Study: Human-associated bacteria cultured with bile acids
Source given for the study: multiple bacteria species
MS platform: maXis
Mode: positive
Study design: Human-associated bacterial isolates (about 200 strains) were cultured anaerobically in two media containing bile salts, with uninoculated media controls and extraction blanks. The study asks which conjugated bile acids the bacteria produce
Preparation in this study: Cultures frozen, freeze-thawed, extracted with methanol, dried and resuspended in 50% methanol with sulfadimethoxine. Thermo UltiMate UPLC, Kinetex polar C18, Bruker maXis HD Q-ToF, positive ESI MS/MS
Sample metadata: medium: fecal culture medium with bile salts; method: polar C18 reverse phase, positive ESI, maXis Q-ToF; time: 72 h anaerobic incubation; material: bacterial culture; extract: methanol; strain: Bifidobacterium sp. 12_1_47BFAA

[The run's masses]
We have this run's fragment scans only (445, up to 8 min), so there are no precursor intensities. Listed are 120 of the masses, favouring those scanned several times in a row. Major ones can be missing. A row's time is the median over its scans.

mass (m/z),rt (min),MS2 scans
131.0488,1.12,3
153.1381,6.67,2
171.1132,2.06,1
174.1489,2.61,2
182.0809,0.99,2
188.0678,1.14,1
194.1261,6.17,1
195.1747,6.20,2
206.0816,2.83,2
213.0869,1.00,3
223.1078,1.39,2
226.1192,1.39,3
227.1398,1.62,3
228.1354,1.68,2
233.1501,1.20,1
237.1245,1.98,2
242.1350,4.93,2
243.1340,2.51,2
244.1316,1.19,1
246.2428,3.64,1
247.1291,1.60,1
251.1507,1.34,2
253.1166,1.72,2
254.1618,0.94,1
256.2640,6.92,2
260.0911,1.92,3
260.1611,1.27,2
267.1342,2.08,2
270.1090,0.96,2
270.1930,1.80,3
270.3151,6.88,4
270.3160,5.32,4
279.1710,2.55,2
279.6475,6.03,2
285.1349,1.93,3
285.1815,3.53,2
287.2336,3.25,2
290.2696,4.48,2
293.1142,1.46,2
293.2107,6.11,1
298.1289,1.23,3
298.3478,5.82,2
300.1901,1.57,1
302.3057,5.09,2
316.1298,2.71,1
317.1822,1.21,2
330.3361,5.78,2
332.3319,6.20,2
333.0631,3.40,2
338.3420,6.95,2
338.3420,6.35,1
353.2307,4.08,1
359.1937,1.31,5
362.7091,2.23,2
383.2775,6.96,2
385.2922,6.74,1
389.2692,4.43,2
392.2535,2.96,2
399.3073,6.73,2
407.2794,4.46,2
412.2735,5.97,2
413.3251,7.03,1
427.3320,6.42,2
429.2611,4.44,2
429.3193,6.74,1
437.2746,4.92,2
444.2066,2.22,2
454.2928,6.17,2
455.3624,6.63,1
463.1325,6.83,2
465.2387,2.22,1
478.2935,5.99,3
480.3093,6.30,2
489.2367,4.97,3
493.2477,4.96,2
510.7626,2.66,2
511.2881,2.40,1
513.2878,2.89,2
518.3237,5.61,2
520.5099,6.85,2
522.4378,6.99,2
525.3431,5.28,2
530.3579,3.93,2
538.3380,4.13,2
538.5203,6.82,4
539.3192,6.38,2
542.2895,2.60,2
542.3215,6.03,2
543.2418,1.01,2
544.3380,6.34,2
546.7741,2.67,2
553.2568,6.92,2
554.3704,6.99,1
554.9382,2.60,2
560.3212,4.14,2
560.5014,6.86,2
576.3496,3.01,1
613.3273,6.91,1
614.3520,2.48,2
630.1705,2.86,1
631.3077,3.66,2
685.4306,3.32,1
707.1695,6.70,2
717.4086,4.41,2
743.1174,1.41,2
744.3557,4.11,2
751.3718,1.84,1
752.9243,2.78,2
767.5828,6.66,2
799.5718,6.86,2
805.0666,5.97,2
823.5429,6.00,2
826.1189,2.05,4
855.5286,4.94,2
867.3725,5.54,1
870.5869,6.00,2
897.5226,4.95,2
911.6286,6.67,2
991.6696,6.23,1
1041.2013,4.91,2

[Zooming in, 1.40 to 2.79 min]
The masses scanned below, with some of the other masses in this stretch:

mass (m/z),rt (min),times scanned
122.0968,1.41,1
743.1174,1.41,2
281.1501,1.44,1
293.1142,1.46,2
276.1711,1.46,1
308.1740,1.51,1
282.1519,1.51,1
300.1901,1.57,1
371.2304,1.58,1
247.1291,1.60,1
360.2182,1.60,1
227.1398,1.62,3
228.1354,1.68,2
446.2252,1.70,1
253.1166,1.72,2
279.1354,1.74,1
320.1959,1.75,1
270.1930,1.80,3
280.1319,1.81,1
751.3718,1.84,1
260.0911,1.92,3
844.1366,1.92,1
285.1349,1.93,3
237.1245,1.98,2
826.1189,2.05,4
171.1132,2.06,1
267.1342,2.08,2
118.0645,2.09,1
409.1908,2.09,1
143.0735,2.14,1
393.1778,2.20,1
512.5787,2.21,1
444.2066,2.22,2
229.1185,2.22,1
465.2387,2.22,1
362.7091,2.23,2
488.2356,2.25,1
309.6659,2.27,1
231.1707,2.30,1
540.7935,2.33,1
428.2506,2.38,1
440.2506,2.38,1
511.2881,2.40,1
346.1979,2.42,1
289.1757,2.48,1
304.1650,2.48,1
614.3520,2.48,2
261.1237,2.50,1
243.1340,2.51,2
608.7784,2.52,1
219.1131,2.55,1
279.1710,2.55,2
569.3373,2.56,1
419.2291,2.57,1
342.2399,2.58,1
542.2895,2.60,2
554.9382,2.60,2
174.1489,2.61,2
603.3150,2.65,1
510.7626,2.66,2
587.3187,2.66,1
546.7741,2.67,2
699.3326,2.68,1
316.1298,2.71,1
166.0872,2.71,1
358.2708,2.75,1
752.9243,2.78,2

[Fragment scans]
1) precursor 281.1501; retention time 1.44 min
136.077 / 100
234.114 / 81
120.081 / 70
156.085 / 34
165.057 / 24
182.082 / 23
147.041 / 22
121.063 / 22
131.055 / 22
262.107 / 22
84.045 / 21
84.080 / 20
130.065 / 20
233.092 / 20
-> Composition C14H21N2O4+; not identified further. A better scan would help confirm this.

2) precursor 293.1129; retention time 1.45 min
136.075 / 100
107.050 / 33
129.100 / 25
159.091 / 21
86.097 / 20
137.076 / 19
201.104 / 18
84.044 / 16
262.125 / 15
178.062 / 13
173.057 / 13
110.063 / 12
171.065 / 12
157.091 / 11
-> Ion C14H17N2O5+, likely [M+H]+ of C14H16N2O5; structure open. (p = 0.79).
Fragment ions:
  84.044 = C4H6NO+
  86.097 = C5H12N+
  107.050 = C7H7O+
  136.075 = C8H10NO+
  159.091 = C10H11N2+
  171.065 = C8H11O4+
  178.062 = C10H10O3+•

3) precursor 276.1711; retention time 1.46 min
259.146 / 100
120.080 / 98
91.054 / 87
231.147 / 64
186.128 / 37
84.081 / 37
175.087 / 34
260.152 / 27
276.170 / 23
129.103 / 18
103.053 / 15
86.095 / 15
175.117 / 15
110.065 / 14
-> Composition C15H22N3O2+; not identified further.

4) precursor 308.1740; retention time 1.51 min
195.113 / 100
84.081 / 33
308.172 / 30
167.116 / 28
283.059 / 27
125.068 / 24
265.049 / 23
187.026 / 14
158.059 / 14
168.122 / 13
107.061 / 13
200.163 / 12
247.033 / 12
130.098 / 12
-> Low-mass fragments fit 107.061 C6H7N2+, 84.081 C5H10N+. Commonly read as 84.081 (lysine or pipecolate immonium), though other structures fit.

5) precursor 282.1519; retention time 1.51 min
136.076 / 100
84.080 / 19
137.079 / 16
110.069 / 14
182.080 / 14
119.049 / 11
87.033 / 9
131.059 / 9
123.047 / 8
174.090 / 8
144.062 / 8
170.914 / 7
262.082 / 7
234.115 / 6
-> Tentative composition C15H24NO2S+. (p = 0.66).
Fragment ions:
  84.080 = C5H10N+
  119.049 = C8H7O+
  123.047 = C4H11O2S+
  136.076 = C8H10NO+

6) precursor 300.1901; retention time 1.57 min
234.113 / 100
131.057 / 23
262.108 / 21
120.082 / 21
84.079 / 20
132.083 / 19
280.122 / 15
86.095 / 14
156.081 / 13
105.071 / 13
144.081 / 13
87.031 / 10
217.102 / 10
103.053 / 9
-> No confident match or formula.

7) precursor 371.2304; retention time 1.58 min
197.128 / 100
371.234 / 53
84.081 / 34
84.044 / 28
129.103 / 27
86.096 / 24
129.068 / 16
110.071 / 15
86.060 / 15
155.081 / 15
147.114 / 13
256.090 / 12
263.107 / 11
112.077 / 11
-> Low-mass fragments fit 110.071 C5H8N3+, 86.096 C5H12N+, 86.060 C4H8NO+, 84.081 C5H10N+, 84.044 C4H6NO+. Commonly read as 110.071 (histidine immonium), 86.096 (leucine or isoleucine immonium), 84.081 (lysine or pipecolate immonium), though other structures fit.

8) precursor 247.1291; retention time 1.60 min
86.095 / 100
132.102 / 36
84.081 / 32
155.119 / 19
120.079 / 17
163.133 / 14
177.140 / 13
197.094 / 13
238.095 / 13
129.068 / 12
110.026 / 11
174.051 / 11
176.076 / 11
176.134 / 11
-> Composition C10H19N2O5+; not identified further. A better scan would help confirm this.

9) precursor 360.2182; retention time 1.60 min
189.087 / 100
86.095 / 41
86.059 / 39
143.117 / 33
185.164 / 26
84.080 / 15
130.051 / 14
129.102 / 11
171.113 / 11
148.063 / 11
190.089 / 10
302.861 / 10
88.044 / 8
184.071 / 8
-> Tentative composition C21H30NO4+. A better scan would help confirm this. Some main peaks are unassigned, so the spectrum may be mixed.

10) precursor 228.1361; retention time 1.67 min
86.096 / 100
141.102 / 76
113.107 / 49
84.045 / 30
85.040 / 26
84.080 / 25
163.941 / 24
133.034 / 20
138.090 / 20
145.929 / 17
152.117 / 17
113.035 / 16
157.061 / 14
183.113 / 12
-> Tentative composition C13H19NNaO+. Some main peaks are unassigned, so the spectrum may be mixed.

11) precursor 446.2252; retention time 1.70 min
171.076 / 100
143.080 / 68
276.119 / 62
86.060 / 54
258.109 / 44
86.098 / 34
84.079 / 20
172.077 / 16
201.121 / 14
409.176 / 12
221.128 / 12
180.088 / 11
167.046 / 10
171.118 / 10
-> Ion C18H32N5O8+, likely [M+H]+ of C18H31N5O8; structure open. A better scan would help confirm this. (p = 0.90).
Fragment ions:
  86.060 = C4H8NO+
  171.076 = C7H11N2O3+
  171.118 = C13H15+
  180.088 = C7H10N5O+
  221.128 = C12H17N2O2+
  258.109 = C10H16N3O5+
  276.119 = C10H18N3O6+

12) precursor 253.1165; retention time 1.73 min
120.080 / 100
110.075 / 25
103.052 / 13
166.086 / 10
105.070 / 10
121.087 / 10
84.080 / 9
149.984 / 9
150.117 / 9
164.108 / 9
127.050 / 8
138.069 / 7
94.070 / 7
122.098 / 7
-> Low-mass fragments fit 127.050 C5H7N2O2+, 120.080 C8H10N+, 105.070 C8H9+, 84.080 C5H10N+. Commonly read as 120.080 (phenylalanine immonium), though other structures fit.

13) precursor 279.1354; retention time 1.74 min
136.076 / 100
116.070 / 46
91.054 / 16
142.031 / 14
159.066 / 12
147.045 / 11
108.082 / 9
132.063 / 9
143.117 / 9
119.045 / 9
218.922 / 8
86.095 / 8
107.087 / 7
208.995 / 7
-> [M+H]+ of C14H18N2O4; a weak lead is tyrosyl-proline, NC(Cc1ccc(O)cc1)C(=O)N1CCCC1C(=O)O or something close to it. (p = 0.57). Likely class: Carboxylic acids and derivatives.
Fragment ions:
  91.054 = C7H7+
  116.070 = C5H10NO2+
  119.045 = C3H7N2O3+
  136.076 = C8H10NO+
  143.117 = C7H15N2O+
  159.066 = C7H11O4+
Candidates for C14H18N2O4 [M+H]+, with the chance of each:
  tyrosyl-proline, NC(Cc1ccc(O)cc1)C(=O)N1CCCC1C(=O)O: 0.23
  other: 0.77

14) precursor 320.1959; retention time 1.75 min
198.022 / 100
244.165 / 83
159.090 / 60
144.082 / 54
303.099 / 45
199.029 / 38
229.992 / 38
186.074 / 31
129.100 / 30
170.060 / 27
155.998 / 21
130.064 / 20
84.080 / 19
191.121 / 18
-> Low-mass fragments fit 84.080 C5H10N+. Commonly read as 84.080 (lysine or pipecolate immonium), though other structures fit.

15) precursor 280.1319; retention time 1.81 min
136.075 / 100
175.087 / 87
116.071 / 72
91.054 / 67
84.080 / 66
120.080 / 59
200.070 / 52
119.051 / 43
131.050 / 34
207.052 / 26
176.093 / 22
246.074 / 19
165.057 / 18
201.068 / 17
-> Tentative composition C18H18NO2+. A better scan would help confirm this. Some main peaks are unassigned, so the spectrum may be mixed.

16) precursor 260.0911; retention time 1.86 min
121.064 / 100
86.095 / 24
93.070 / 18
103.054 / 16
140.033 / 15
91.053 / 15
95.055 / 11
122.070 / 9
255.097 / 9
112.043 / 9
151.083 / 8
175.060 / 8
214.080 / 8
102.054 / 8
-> Tentative composition C14H14NO4+. (p = 0.78).
Fragment ions:
  93.070 = C7H9+
  102.054 = C4H8NO2+
  103.054 = C8H7+
  121.064 = C8H9O+

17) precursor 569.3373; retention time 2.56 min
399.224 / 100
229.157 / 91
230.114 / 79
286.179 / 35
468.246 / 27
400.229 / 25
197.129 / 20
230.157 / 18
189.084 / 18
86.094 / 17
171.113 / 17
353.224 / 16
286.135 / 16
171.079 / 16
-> Unassigned.

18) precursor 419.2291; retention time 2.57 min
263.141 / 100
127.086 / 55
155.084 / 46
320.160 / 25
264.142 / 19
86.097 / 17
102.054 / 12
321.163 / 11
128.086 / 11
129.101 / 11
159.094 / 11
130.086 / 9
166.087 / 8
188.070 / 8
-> Tentative composition C21H31N4O5+.

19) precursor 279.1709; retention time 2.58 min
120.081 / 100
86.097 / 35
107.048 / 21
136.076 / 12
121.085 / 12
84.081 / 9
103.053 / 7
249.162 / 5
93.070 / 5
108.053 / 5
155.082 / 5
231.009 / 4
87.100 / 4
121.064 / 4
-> Likely H-Ile-Phe, CCC(C)C(N)C(=O)NC(Cc1ccccc1)C(=O)O or a close isomer (C15H22N2O3, [M+H]+). (p = 0.79). Likely class: Carboxylic acids and derivatives.
Fragment ions:
  84.081 = C5H10N+
  86.097 = C5H12N+
  93.070 = C7H9+
  103.053 = C8H7+
  107.048 = C7H7O+
  120.081 = C8H10N+
  121.064 = C8H9O+
  136.076 = C8H10NO+
  155.082 = C7H11N2O2+

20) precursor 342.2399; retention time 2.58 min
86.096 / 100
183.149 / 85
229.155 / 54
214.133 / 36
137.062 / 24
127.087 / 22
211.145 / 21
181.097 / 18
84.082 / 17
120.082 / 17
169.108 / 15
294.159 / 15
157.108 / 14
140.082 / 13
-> Ion C17H32N3O4+, likely [M+H]+ of C17H31N3O4; structure open. (p = 0.78).
Fragment ions:
  84.082 = C5H10N+
  86.096 = C5H12N+
  127.087 = C6H11N2O+
  140.082 = C6H10N3O+
  181.097 = C9H13N2O2+
  183.149 = C10H19N2O+
  211.145 = C11H19N2O2+
  229.155 = C11H21N2O3+
Candidates for C17H31N3O4 [M+H]+, with the chance of each:
  Pro-Ile-Ile, CCC(C)C(NC(=O)C(NC(=O)C1CCCN1)C(C)CC)C(=O)O: 0.15
  diprotin A, CCC(C)C(N)C(=O)N1CCCC1C(=O)NC(C(=O)O)C(C)CC: 0.06
  Leu-Pro-Ile, CCC(C)C(NC(=O)C1CCCN1C(=O)C(N)CC(C)C)C(=O)O: 0.04
  other: 0.75

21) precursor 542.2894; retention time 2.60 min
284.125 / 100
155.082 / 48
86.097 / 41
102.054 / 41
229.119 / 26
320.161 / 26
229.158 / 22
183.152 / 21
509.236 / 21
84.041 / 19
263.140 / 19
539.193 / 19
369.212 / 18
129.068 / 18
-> Low-mass fragments fit 102.054 C4H8NO2+, 86.097 C5H12N+. Commonly read as 86.097 (leucine or isoleucine immonium), though other structures fit.

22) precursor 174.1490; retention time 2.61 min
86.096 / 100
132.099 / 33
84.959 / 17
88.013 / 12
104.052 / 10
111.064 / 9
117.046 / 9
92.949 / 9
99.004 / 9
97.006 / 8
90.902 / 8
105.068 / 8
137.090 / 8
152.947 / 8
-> Ion C9H20NO2+, likely [M+H]+ of C9H19NO2; structure open. (p = 0.86).
Fragment ions:
  86.096 = C5H12N+

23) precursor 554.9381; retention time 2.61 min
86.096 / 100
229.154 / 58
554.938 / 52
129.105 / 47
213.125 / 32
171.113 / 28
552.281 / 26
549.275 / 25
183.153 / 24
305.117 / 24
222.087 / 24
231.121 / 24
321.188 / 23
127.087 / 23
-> Low-mass fragments fit 127.087 C6H11N2O+, 86.096 C5H12N+. Commonly read as 86.096 (leucine or isoleucine immonium), though other structures fit.

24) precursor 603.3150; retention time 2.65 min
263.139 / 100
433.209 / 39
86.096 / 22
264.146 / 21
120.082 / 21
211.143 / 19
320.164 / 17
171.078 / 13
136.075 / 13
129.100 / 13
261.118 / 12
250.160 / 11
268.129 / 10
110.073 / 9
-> Ion C29H43N6O8+, likely [M+H]+ of C29H42N6O8; structure open. (p = 0.92). Likely class: Carboxylic acids and derivatives. A better scan would help confirm this.
Fragment ions:
  86.096 = C5H12N+
  136.075 = C8H10NO+
  171.078 = C10H9N3+•
  211.143 = C11H19N2O2+
  250.160 = C18H20N+
  263.139 = C14H19N2O3+
  264.146 = C12H18N5O2+
  268.129 = C12H18N3O4+
  320.164 = C21H22NO2+
  433.209 = C21H29N4O6+

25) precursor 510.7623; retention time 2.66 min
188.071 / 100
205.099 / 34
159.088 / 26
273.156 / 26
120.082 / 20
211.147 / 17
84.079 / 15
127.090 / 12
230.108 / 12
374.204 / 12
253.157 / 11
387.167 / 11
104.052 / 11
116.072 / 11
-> Not annotated.

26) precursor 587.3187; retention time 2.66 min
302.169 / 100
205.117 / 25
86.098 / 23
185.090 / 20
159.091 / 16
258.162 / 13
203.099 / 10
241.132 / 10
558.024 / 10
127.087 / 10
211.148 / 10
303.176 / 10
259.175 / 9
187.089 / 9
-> Ion C29H43N6O7+, likely [M+H]+ of C29H42N6O7; structure open. A better scan would help confirm this. (p = 0.80).
Fragment ions:
  127.087 = C6H11N2O+
  159.091 = C10H11N2+
  185.090 = C6H11N5O2+•
  211.148 = C16H19+
  258.162 = C17H22O2+•

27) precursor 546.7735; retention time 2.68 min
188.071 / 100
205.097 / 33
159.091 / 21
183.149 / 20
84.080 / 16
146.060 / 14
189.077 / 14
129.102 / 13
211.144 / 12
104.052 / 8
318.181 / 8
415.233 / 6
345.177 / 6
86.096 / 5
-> Low-mass fragments fit 159.091 C10H11N2+, 86.096 C5H12N+, 84.080 C5H10N+. Commonly read as 159.091 (tryptophan immonium), 84.080 (lysine or pipecolate immonium), though other structures fit.

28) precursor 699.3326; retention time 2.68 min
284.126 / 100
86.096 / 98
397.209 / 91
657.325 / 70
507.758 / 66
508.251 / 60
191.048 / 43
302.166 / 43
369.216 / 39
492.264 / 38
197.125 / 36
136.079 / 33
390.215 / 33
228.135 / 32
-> Low-mass fragments fit 86.096 C5H12N+. Commonly read as 86.096 (leucine or isoleucine immonium), though other structures fit.

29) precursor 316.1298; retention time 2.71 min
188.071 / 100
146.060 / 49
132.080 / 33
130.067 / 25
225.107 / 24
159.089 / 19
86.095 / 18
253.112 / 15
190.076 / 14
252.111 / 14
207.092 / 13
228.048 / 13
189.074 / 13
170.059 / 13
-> Composition C16H18N3O4+; not identified further. (p = 0.98). Likely class: Carboxylic acids and derivatives.
Fragment ions:
  146.060 = C9H8NO+
  170.059 = C11H8NO+
  188.071 = C11H10NO2+
  207.092 = C14H11N2+
  252.111 = C12H16N2O4+•

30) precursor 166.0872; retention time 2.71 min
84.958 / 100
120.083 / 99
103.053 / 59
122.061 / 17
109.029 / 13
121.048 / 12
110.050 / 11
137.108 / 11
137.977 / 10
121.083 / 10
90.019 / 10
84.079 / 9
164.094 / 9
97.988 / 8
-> Tentative composition C9H12NO2+. A better scan would help confirm this.

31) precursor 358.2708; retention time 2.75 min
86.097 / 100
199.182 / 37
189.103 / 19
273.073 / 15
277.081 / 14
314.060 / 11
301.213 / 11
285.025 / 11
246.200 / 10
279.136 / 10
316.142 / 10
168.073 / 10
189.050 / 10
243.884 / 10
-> Composition C18H36N3O4+; not identified further. A better scan would help confirm this. (p = 0.93).
Fragment ions:
  86.097 = C5H12N+
  189.103 = C11H13N2O+
  301.213 = C15H29N2O4+
Candidates for C18H35N3O4 [M+H]+, with the chance of each:
  Leu-leu-leu, CC(C)CC(N)C(=O)NC(CC(C)C)C(=O)NC(CC(C)C)C(=O)O: 0.29
  Ile-Ile-Ile, CCC(C)C(N)C(=O)NC(C(=O)NC(C(=O)O)C(C)CC)C(C)CC: 0.09
  Leu-Ile-Ile, CCC(C)C(NC(=O)C(NC(=O)C(N)CC(C)C)C(C)CC)C(=O)O: 0.05
  Leu-Leu-Ile, CCC(C)C(NC(=O)C(CC(C)C)NC(=O)C(N)CC(C)C)C(=O)O: 0.04
  Ile-Ile-Leu, CCC(C)C(N)C(=O)NC(C(=O)NC(CC(C)C)C(=O)O)C(C)CC: 0.03
  other: 0.50

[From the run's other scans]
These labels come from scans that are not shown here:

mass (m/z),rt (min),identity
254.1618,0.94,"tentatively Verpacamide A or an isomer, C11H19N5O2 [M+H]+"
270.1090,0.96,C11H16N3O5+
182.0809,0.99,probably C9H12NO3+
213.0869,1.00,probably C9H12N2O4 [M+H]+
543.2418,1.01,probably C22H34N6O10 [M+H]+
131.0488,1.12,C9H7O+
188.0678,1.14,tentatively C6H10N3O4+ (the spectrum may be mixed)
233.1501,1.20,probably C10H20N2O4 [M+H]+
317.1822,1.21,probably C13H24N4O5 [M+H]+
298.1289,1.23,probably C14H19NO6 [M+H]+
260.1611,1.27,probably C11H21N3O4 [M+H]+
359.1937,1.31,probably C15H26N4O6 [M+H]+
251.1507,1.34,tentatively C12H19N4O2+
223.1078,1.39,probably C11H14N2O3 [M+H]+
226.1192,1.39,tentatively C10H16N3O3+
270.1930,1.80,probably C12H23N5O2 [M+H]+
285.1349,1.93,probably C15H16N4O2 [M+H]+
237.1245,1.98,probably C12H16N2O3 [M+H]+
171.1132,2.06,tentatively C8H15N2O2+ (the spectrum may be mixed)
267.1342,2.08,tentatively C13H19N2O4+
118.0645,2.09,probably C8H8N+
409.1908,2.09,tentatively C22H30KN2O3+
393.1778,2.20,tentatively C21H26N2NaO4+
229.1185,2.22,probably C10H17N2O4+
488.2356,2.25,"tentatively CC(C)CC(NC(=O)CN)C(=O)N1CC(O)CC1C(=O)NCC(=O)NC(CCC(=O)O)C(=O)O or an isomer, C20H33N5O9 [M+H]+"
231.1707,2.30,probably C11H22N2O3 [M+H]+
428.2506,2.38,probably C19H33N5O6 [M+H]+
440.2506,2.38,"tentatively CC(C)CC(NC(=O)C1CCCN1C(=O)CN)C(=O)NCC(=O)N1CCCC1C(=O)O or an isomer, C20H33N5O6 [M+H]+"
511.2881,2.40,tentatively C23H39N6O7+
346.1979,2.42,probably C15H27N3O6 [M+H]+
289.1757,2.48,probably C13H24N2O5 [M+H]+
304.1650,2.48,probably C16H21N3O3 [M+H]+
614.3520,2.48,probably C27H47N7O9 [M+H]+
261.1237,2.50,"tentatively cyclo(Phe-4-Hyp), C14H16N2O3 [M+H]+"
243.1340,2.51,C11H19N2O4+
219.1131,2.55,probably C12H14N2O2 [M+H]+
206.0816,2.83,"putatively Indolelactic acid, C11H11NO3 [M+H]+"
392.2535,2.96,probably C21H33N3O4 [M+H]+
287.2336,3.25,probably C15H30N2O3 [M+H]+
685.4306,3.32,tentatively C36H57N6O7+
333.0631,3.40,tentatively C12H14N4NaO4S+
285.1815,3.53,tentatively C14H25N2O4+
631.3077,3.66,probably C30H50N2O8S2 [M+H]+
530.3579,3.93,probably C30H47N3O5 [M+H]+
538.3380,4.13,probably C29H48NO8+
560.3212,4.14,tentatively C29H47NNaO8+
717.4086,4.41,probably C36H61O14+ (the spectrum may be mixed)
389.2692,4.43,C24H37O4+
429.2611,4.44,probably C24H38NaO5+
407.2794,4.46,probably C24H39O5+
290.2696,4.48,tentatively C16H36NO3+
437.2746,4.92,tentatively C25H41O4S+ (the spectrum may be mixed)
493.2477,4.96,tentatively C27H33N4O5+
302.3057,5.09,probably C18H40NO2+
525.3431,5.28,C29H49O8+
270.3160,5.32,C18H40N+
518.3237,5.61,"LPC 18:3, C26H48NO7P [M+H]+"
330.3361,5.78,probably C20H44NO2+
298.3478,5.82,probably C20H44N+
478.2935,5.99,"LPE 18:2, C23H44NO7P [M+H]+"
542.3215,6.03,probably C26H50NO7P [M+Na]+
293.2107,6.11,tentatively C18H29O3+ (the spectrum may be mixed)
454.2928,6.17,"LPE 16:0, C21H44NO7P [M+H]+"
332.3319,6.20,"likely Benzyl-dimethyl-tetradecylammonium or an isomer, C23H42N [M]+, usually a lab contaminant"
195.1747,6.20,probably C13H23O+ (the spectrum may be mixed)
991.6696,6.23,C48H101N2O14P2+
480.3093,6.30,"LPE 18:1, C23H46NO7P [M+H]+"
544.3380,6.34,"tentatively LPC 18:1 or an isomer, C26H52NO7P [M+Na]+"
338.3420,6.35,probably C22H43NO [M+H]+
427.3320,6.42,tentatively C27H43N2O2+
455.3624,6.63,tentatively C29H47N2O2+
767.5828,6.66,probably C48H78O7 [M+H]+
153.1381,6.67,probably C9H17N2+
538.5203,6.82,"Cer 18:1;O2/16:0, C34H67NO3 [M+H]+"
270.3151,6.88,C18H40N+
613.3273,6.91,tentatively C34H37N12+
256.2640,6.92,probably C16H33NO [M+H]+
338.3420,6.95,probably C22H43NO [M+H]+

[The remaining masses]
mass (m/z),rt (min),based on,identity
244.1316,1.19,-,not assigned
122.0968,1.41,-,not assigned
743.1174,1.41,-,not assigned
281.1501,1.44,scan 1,probably C14H21N2O4+
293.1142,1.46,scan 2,probably C14H16N2O5 [M+H]+
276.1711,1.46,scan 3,probably C15H22N3O2+
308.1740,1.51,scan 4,not assigned
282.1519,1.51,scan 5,tentatively C15H24NO2S+
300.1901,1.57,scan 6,not assigned
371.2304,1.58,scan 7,not assigned
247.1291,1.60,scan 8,probably C10H19N2O5+
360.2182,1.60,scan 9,tentatively C21H30NO4+ (the spectrum may be mixed)
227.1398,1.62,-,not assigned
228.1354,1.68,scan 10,tentatively C13H19NNaO+ (the spectrum may be mixed)
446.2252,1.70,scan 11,probably C18H31N5O8 [M+H]+
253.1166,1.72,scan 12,not assigned
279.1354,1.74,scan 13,"tentatively tyrosyl-proline or an isomer, C14H18N2O4 [M+H]+"
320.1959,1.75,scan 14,not assigned
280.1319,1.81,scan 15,tentatively C18H18NO2+ (the spectrum may be mixed)
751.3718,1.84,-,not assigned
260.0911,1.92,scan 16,tentatively C14H14NO4+
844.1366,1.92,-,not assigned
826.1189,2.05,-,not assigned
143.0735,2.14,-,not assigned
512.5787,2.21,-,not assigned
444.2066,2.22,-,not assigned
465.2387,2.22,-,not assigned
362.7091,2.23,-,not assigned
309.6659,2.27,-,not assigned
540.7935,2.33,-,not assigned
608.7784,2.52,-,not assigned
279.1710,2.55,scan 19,"likely H-Ile-Phe or an isomer, C15H22N2O3 [M+H]+"
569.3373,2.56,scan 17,not assigned
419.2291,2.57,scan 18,tentatively C21H31N4O5+
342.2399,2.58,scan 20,probably C17H31N3O4 [M+H]+
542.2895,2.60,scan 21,not assigned
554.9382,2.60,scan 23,not assigned
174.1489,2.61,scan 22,probably C9H19NO2 [M+H]+
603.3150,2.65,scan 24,probably C29H42N6O8 [M+H]+
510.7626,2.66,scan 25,not assigned
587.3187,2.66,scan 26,probably C29H42N6O7 [M+H]+
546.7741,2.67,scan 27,not assigned
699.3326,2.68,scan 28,not assigned
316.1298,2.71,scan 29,C16H18N3O4+
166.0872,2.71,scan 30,tentatively C9H12NO2+
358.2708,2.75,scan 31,probably C18H36N3O4+
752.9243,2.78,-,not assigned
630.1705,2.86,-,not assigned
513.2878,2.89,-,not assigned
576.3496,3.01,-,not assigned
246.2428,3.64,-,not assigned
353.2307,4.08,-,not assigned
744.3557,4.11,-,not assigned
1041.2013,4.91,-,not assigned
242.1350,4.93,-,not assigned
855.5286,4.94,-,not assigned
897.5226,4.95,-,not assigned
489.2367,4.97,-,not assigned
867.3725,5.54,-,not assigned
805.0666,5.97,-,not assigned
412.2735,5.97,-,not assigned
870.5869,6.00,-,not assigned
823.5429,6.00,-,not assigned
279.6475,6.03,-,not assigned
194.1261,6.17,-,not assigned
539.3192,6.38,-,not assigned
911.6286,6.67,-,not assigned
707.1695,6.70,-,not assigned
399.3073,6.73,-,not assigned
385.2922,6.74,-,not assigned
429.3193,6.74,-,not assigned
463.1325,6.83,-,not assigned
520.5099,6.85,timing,probably [M+H-H2O]+ of the molecule that gives 538.5203 (Cer 18:1;O2/16:0)
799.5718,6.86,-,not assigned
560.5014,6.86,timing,probably [M+Na]+ of the molecule that gives 538.5203 (Cer 18:1;O2/16:0)
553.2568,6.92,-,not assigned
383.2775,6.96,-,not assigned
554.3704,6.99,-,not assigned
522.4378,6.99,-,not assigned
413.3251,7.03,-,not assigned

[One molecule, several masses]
- At 6.82 min, 3 masses probably come from one molecule, Cer 18:1;O2/16:0 (C34H67NO3): 538.5203 [M+H]+, 560.5014 [M+Na]+ and 520.5099 [M+H-H2O]+.